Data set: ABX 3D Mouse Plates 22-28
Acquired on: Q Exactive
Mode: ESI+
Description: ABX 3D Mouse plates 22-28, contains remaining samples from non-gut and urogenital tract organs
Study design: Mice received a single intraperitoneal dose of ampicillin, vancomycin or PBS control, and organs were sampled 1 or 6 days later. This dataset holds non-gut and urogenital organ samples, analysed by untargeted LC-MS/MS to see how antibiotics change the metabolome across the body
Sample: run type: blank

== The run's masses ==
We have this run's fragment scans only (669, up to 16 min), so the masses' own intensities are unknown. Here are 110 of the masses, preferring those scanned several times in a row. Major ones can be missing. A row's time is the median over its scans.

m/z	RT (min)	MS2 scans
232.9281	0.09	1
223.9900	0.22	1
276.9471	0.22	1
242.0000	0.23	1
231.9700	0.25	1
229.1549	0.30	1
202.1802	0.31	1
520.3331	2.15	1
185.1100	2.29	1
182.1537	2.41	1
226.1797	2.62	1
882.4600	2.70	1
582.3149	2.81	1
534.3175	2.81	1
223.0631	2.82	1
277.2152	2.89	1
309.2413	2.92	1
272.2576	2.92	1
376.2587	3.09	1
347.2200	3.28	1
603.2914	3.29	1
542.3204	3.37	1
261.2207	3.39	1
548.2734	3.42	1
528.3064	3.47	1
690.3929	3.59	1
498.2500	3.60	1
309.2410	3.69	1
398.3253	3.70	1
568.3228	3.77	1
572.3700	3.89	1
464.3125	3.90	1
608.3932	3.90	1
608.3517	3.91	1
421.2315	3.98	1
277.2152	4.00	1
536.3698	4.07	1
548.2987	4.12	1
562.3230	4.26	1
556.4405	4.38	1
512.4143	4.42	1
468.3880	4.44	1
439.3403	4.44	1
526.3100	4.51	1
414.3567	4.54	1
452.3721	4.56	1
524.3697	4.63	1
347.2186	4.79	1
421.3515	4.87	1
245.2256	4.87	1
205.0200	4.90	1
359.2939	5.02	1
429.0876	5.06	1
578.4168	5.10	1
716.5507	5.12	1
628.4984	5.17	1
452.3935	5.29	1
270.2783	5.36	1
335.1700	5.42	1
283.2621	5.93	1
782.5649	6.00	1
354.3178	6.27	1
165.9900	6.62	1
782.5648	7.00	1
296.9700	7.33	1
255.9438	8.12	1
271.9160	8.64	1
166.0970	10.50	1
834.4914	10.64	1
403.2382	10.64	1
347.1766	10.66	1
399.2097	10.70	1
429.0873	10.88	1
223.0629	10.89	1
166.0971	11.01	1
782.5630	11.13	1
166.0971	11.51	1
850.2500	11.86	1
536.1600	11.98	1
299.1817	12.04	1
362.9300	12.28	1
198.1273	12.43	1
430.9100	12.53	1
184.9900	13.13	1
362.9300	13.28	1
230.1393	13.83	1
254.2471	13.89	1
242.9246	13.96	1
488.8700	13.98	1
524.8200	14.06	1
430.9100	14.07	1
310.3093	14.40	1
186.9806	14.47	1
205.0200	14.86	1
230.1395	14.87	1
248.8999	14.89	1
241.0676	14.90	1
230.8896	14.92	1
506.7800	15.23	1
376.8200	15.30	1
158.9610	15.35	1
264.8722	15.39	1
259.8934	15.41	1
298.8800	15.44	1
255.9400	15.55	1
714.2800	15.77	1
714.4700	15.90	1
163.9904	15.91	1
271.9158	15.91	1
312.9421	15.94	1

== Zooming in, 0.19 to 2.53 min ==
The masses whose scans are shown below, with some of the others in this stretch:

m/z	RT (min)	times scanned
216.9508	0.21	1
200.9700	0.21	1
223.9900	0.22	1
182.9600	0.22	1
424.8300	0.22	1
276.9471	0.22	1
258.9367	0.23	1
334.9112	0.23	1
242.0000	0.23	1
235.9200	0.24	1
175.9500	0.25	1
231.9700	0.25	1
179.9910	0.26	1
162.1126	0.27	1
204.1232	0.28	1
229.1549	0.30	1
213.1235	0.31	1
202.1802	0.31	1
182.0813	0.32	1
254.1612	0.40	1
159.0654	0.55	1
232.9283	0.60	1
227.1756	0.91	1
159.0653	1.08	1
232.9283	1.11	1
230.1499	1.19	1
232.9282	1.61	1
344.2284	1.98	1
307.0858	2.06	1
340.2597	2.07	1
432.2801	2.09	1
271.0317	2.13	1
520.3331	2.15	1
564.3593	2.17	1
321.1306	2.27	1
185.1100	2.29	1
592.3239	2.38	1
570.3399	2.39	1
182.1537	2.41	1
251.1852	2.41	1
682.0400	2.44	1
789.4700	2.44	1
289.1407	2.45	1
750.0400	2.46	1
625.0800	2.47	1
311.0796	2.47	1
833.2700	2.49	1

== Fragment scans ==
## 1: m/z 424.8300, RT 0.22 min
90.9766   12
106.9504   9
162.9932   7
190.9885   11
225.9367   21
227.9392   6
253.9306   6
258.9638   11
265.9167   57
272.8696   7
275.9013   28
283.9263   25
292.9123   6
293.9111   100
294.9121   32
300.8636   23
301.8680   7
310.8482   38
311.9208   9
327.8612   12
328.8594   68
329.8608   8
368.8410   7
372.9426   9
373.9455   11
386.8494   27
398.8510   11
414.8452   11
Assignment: Reads as inorganic or metal-containing ion.

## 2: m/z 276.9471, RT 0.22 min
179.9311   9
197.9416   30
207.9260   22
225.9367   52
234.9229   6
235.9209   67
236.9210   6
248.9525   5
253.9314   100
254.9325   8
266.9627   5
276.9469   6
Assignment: Reads as inorganic or metal-containing ion.

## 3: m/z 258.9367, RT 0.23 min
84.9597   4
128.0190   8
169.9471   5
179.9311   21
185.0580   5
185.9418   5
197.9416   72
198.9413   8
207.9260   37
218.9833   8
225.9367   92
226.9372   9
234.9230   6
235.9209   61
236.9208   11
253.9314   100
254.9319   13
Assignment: Reads as inorganic or metal-containing ion.

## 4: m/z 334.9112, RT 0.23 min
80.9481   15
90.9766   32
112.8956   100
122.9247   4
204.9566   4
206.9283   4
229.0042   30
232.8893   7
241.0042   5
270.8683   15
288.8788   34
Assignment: Reads as inorganic or metal-containing ion.

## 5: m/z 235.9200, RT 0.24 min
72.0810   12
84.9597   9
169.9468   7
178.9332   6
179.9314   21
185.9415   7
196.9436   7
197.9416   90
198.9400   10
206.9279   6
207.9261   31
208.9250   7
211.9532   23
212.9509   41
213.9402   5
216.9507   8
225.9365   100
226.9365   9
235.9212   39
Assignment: Reads as inorganic or metal-containing ion.

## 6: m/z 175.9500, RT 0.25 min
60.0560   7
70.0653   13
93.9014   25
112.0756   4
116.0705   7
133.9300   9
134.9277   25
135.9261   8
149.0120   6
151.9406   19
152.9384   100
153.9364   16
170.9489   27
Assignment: Reads as inorganic or metal-containing ion.

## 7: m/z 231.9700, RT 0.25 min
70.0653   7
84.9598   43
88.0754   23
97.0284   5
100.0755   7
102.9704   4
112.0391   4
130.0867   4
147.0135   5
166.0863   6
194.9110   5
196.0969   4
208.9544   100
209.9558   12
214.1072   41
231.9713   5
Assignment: No formula scored well. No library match.

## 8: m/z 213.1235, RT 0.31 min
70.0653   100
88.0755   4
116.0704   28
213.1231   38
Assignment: [M+H]+ of C10H16N2O3; probably Pro-Pro, O=C(O)C1CCCN1C(=O)C1CCCN1 or a near isomer. Class: Carboxylic acids and derivatives.
Peaks:
  m/z 70.0653 C4H8N+
  m/z 88.0755 C4H10NO+
  m/z 116.0704 C5H10NO2+
  m/z 213.1231 precursor

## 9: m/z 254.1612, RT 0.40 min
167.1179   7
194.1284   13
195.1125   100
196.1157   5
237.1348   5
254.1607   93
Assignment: Tentatively Verpacamide A, NC(N)=NCCCC1NC(=O)C2CCCN2C1=O or a related isomer (C11H19N5O2, [M+H]+). Class: Carboxylic acids and derivatives.
Peaks:
  m/z 167.1179 C9H15N2O+
  m/z 194.1284 C10H16N3O+
  m/z 195.1125 C10H15N2O2+
  m/z 237.1348 C11H17N4O2+
  m/z 254.1607 precursor

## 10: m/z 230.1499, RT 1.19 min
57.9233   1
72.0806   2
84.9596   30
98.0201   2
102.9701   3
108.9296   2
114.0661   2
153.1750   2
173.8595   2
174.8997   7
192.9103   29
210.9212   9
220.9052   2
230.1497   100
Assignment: Fragments with one fitting formula: 114.0661 C4H8N3O+, 72.0806 C4H10N+. No formula scored well. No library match.

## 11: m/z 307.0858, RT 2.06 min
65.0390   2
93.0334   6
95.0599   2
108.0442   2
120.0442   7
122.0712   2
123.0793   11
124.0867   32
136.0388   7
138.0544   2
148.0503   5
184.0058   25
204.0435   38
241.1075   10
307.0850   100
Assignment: [M+H]+ of C13H14N4O3S, probably Cc1cc(C)nc(NS(=O)(=O)c2ccc(NC=O)cc2)n1. Class: Benzene and substituted derivatives.
Peaks:
  m/z 65.0390 C5H5+
  m/z 93.0334 C6H5O+
  m/z 95.0599 C5H7N2+
  m/z 108.0442 C6H6NO+
  m/z 120.0442 C7H6NO+
  m/z 122.0712 C6H8N3+
  m/z 124.0867 C6H10N3+
  m/z 136.0388 C7H6NO2+
  m/z 138.0544 C7H8NO2+
  m/z 148.0503 C7H6N3O+
  m/z 184.0058 C7H6NO3S+
  m/z 204.0435 C6H10N3O3S+
  m/z 241.1075 C13H13N4O+
  m/z 307.0850 precursor
Possible structures for C13H14N4O3S [M+H]+ (probability):
  Cc1cc(C)nc(NS(=O)(=O)c2ccc(NC=O)cc2)n1 (0.73)
  not listed (0.27)

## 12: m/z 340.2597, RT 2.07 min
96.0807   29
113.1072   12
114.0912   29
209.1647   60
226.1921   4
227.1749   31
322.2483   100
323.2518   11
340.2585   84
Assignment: [M+H]+ of C18H33N3O3, probably O=C1CCCCCNC(=O)CCCCCNC(=O)CCCCCN1. Class: Lactams.
Peaks:
  m/z 96.0807 C6H10N+
  m/z 113.1072 C6H13N2+
  m/z 114.0912 C6H12NO+
  m/z 209.1647 C12H21N2O+
  m/z 227.1749 C12H23N2O2+
  m/z 322.2483 C18H32N3O2+
  m/z 340.2585 precursor
Possible structures for C18H33N3O3 [M+H]+ (probability):
  O=C1CCCCCNC(=O)CCCCCNC(=O)CCCCCN1 (0.75)
  not listed (0.25)

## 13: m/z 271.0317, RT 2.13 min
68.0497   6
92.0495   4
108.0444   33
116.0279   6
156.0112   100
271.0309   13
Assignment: Level 2: sulfamethizole | C9H10N4O2S2 | [M+H]+ | Cc1nnc(NS(=O)(=O)c2ccc(N)cc2)s1. (Benzenoids / Benzene and substituted derivatives).
Peaks:
  m/z 92.0495 C6H6N+
  m/z 108.0444 C6H6NO+
  m/z 116.0279 C3H6N3S+
  m/z 156.0112 C6H6NO2S+
  m/z 271.0309 precursor

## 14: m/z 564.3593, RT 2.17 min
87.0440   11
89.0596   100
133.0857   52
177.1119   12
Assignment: Level 2: dodecaethylene glycol | C24H50O13 | [M+NH4]+ | OCCOCCOCCOCCOCCOCCOCCOCCOCCOCCOCCOCCO. Compound class: Organic oxygen compounds / Organooxygen compounds.
Peaks:
  m/z 87.0440 C4H7O2+
  m/z 89.0596 C4H9O2+
  m/z 133.0857 C6H13O3+
  m/z 177.1119 C8H17O4+

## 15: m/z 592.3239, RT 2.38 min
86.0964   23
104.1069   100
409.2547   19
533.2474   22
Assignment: Ion formula probably C26H52NNaO10P+. Class: Glycerophospholipids.
Peaks:
  m/z 86.0964 C5H12N+
  m/z 104.1069 C5H14NO+
  m/z 409.2547 C21H38NaO6+
  m/z 533.2474 C23H43NaO10P+

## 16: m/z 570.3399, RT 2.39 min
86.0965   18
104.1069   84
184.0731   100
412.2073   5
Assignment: A weak lead: LPC 18:1;O3, C26H52NO10P, [M+H]+.
Peaks:
  m/z 86.0965 C5H12N+
  m/z 104.1069 C5H14NO+
  m/z 184.0731 C5H15NO4P+
  m/z 412.2073 C17H35NO8P+

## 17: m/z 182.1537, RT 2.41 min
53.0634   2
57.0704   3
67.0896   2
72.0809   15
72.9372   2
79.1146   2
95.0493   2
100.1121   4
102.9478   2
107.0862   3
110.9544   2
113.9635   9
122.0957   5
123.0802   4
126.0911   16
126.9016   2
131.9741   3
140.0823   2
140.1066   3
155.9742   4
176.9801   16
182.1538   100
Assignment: Ion formula probably C11H20NO+.
Peaks:
  m/z 57.0704 C4H9+
  m/z 72.0809 C4H10N+
  m/z 95.0493 C6H7O+
  m/z 100.1121 C6H14N+
  m/z 107.0862 C8H11+
  m/z 122.0957 C8H12N+
  m/z 123.0802 C8H11O+
  m/z 126.0911 C7H12NO+
  m/z 140.1066 C8H14NO+
  m/z 182.1538 precursor

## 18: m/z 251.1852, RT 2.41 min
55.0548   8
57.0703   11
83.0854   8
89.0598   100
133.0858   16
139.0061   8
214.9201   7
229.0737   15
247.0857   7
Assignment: [M+H]+ of C12H26O5; probably Tetraethyleneglycol monobutyl ether, CCCCOCCOCCOCCOCCO or a near isomer. Class: Organooxygen compounds.
Peaks:
  m/z 55.0548 C4H7+
  m/z 57.0703 C4H9+
  m/z 83.0854 C6H11+
  m/z 89.0598 C4H9O2+
  m/z 133.0858 C6H13O3+
Possible structures for C12H26O5 [M+H]+ (probability):
  Tetraethyleneglycol monobutyl ether, CCCCOCCOCCOCCOCCO (0.39)
  not listed (0.61)

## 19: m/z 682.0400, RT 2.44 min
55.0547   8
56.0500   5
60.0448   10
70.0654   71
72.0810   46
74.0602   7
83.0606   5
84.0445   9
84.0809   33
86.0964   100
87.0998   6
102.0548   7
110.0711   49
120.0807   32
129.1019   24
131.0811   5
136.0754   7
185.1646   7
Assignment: Fragments with one fitting formula: 136.0754 C8H10NO+, 131.0811 C5H11N2O2+, 129.1019 C6H13N2O+, 120.0807 C8H10N+, 110.0711 C5H8N3+, 102.0548 C4H8NO2+, 86.0964 C5H12N+, 84.0809 C5H10N+, 84.0445 C4H6NO+, 74.0602 C3H8NO+, 72.0810 C4H10N+, 70.0654 C4H8N+, 60.0448 C2H6NO+, 55.0547 C4H7+. Commonly read as 120.0807 (phenylalanine immonium), 110.0711 (histidine immonium), 86.0964 (leucine or isoleucine immonium), though other structures fit. No formula scored well. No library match.

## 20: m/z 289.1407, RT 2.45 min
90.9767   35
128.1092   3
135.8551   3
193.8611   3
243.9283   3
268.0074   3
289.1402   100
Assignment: Comes out with scan 18, and together they fit one molecule, C12H26O5, as [M+H]+ there and [M+K]+ here. So this ion is probably C12H26KO5+.

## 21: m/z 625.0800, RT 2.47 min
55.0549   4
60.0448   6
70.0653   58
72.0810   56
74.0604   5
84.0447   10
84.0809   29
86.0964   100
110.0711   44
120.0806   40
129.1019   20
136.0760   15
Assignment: Fragments with one fitting formula: 136.0760 C8H10NO+, 129.1019 C6H13N2O+, 120.0806 C8H10N+, 110.0711 C5H8N3+, 86.0964 C5H12N+, 84.0809 C5H10N+, 84.0447 C4H6NO+, 72.0810 C4H10N+, 70.0653 C4H8N+, 60.0448 C2H6NO+. Commonly read as 136.0760 (tyrosine immonium), 120.0806 (phenylalanine immonium), 110.0711 (histidine immonium), though other structures fit. No formula scored well. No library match.

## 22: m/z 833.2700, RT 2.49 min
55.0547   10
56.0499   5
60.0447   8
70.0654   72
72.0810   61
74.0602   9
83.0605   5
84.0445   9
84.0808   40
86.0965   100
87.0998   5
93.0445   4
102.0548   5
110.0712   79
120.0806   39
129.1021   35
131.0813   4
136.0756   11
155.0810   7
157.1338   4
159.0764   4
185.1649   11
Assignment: Fragments with one fitting formula: 136.0756 C8H10NO+, 129.1021 C6H13N2O+, 120.0806 C8H10N+, 110.0712 C5H8N3+, 86.0965 C5H12N+, 84.0808 C5H10N+, 84.0445 C4H6NO+, 74.0602 C3H8NO+, 72.0810 C4H10N+, 70.0654 C4H8N+, 60.0447 C2H6NO+, 55.0547 C4H7+. Commonly read as 120.0806 (phenylalanine immonium), 110.0712 (histidine immonium), 86.0965 (leucine or isoleucine immonium), though other structures fit. No formula scored well. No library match.

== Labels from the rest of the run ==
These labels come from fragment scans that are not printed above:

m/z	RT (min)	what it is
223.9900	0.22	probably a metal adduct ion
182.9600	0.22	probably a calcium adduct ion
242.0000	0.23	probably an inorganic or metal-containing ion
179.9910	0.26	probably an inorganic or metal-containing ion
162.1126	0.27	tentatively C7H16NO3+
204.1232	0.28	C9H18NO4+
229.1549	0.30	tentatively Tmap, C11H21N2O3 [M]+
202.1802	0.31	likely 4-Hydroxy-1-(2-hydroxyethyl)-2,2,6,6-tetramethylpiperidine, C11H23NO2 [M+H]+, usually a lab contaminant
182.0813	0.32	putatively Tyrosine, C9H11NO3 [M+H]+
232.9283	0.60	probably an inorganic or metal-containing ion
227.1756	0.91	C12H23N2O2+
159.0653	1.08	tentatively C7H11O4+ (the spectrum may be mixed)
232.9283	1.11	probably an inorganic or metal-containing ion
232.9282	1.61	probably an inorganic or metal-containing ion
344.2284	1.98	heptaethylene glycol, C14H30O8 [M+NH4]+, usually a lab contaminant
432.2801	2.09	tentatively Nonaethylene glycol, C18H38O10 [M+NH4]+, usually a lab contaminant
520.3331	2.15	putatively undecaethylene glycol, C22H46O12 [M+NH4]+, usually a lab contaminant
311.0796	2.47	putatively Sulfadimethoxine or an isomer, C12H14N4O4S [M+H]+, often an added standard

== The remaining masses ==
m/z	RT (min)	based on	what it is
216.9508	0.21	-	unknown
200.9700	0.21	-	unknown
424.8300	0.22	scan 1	probably an inorganic or metal-containing ion
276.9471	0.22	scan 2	probably an inorganic or metal-containing ion
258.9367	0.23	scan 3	probably an inorganic or metal-containing ion
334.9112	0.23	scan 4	probably an inorganic or metal-containing ion
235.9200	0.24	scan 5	probably an inorganic or metal-containing ion
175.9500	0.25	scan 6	probably an inorganic or metal-containing ion
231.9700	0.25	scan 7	unknown
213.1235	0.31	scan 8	likely Pro-Pro or an isomer, C10H16N2O3 [M+H]+
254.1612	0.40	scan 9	tentatively Verpacamide A or an isomer, C11H19N5O2 [M+H]+
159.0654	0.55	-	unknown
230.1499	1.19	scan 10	unknown
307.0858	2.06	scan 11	likely Cc1cc(C)nc(NS(=O)(=O)c2ccc(NC=O)cc2)n1, C13H14N4O3S [M+H]+
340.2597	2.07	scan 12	likely O=C1CCCCCNC(=O)CCCCCNC(=O)CCCCCN1, C18H33N3O3 [M+H]+, usually a lab contaminant
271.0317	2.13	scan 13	putatively sulfamethizole, C9H10N4O2S2 [M+H]+, often an added standard
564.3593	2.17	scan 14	putatively dodecaethylene glycol, C24H50O13 [M+NH4]+, usually a lab contaminant
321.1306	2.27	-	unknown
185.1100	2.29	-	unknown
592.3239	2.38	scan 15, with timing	probably [M+Na]+ of the molecule that gives 570.3399 (tentatively LPC 18:1;O3)
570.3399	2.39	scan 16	tentatively LPC 18:1;O3, C26H52NO10P [M+H]+
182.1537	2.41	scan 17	tentatively C11H20NO+
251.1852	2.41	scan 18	likely Tetraethyleneglycol monobutyl ether or an isomer, C12H26O5 [M+H]+, usually a lab contaminant
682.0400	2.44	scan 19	unknown
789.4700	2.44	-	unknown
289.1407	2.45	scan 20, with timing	probably [M+K]+ of the molecule that gives 251.1852 (likely Tetraethyleneglycol monobutyl ether or an isomer), usually a lab contaminant
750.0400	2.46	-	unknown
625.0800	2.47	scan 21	unknown
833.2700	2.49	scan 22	unknown

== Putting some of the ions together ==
- At 2.39 min, 2 masses probably come from one molecule, tentatively LPC 18:1;O3 (C26H52NO10P): 570.3399 [M+H]+ and 592.3239 [M+Na]+.
- At 2.41 min, 2 masses probably come from one molecule, likely Tetraethyleneglycol monobutyl ether or an isomer (C12H26O5), usually a lab contaminant: 251.1852 [M+H]+ and 289.1407 [M+K]+.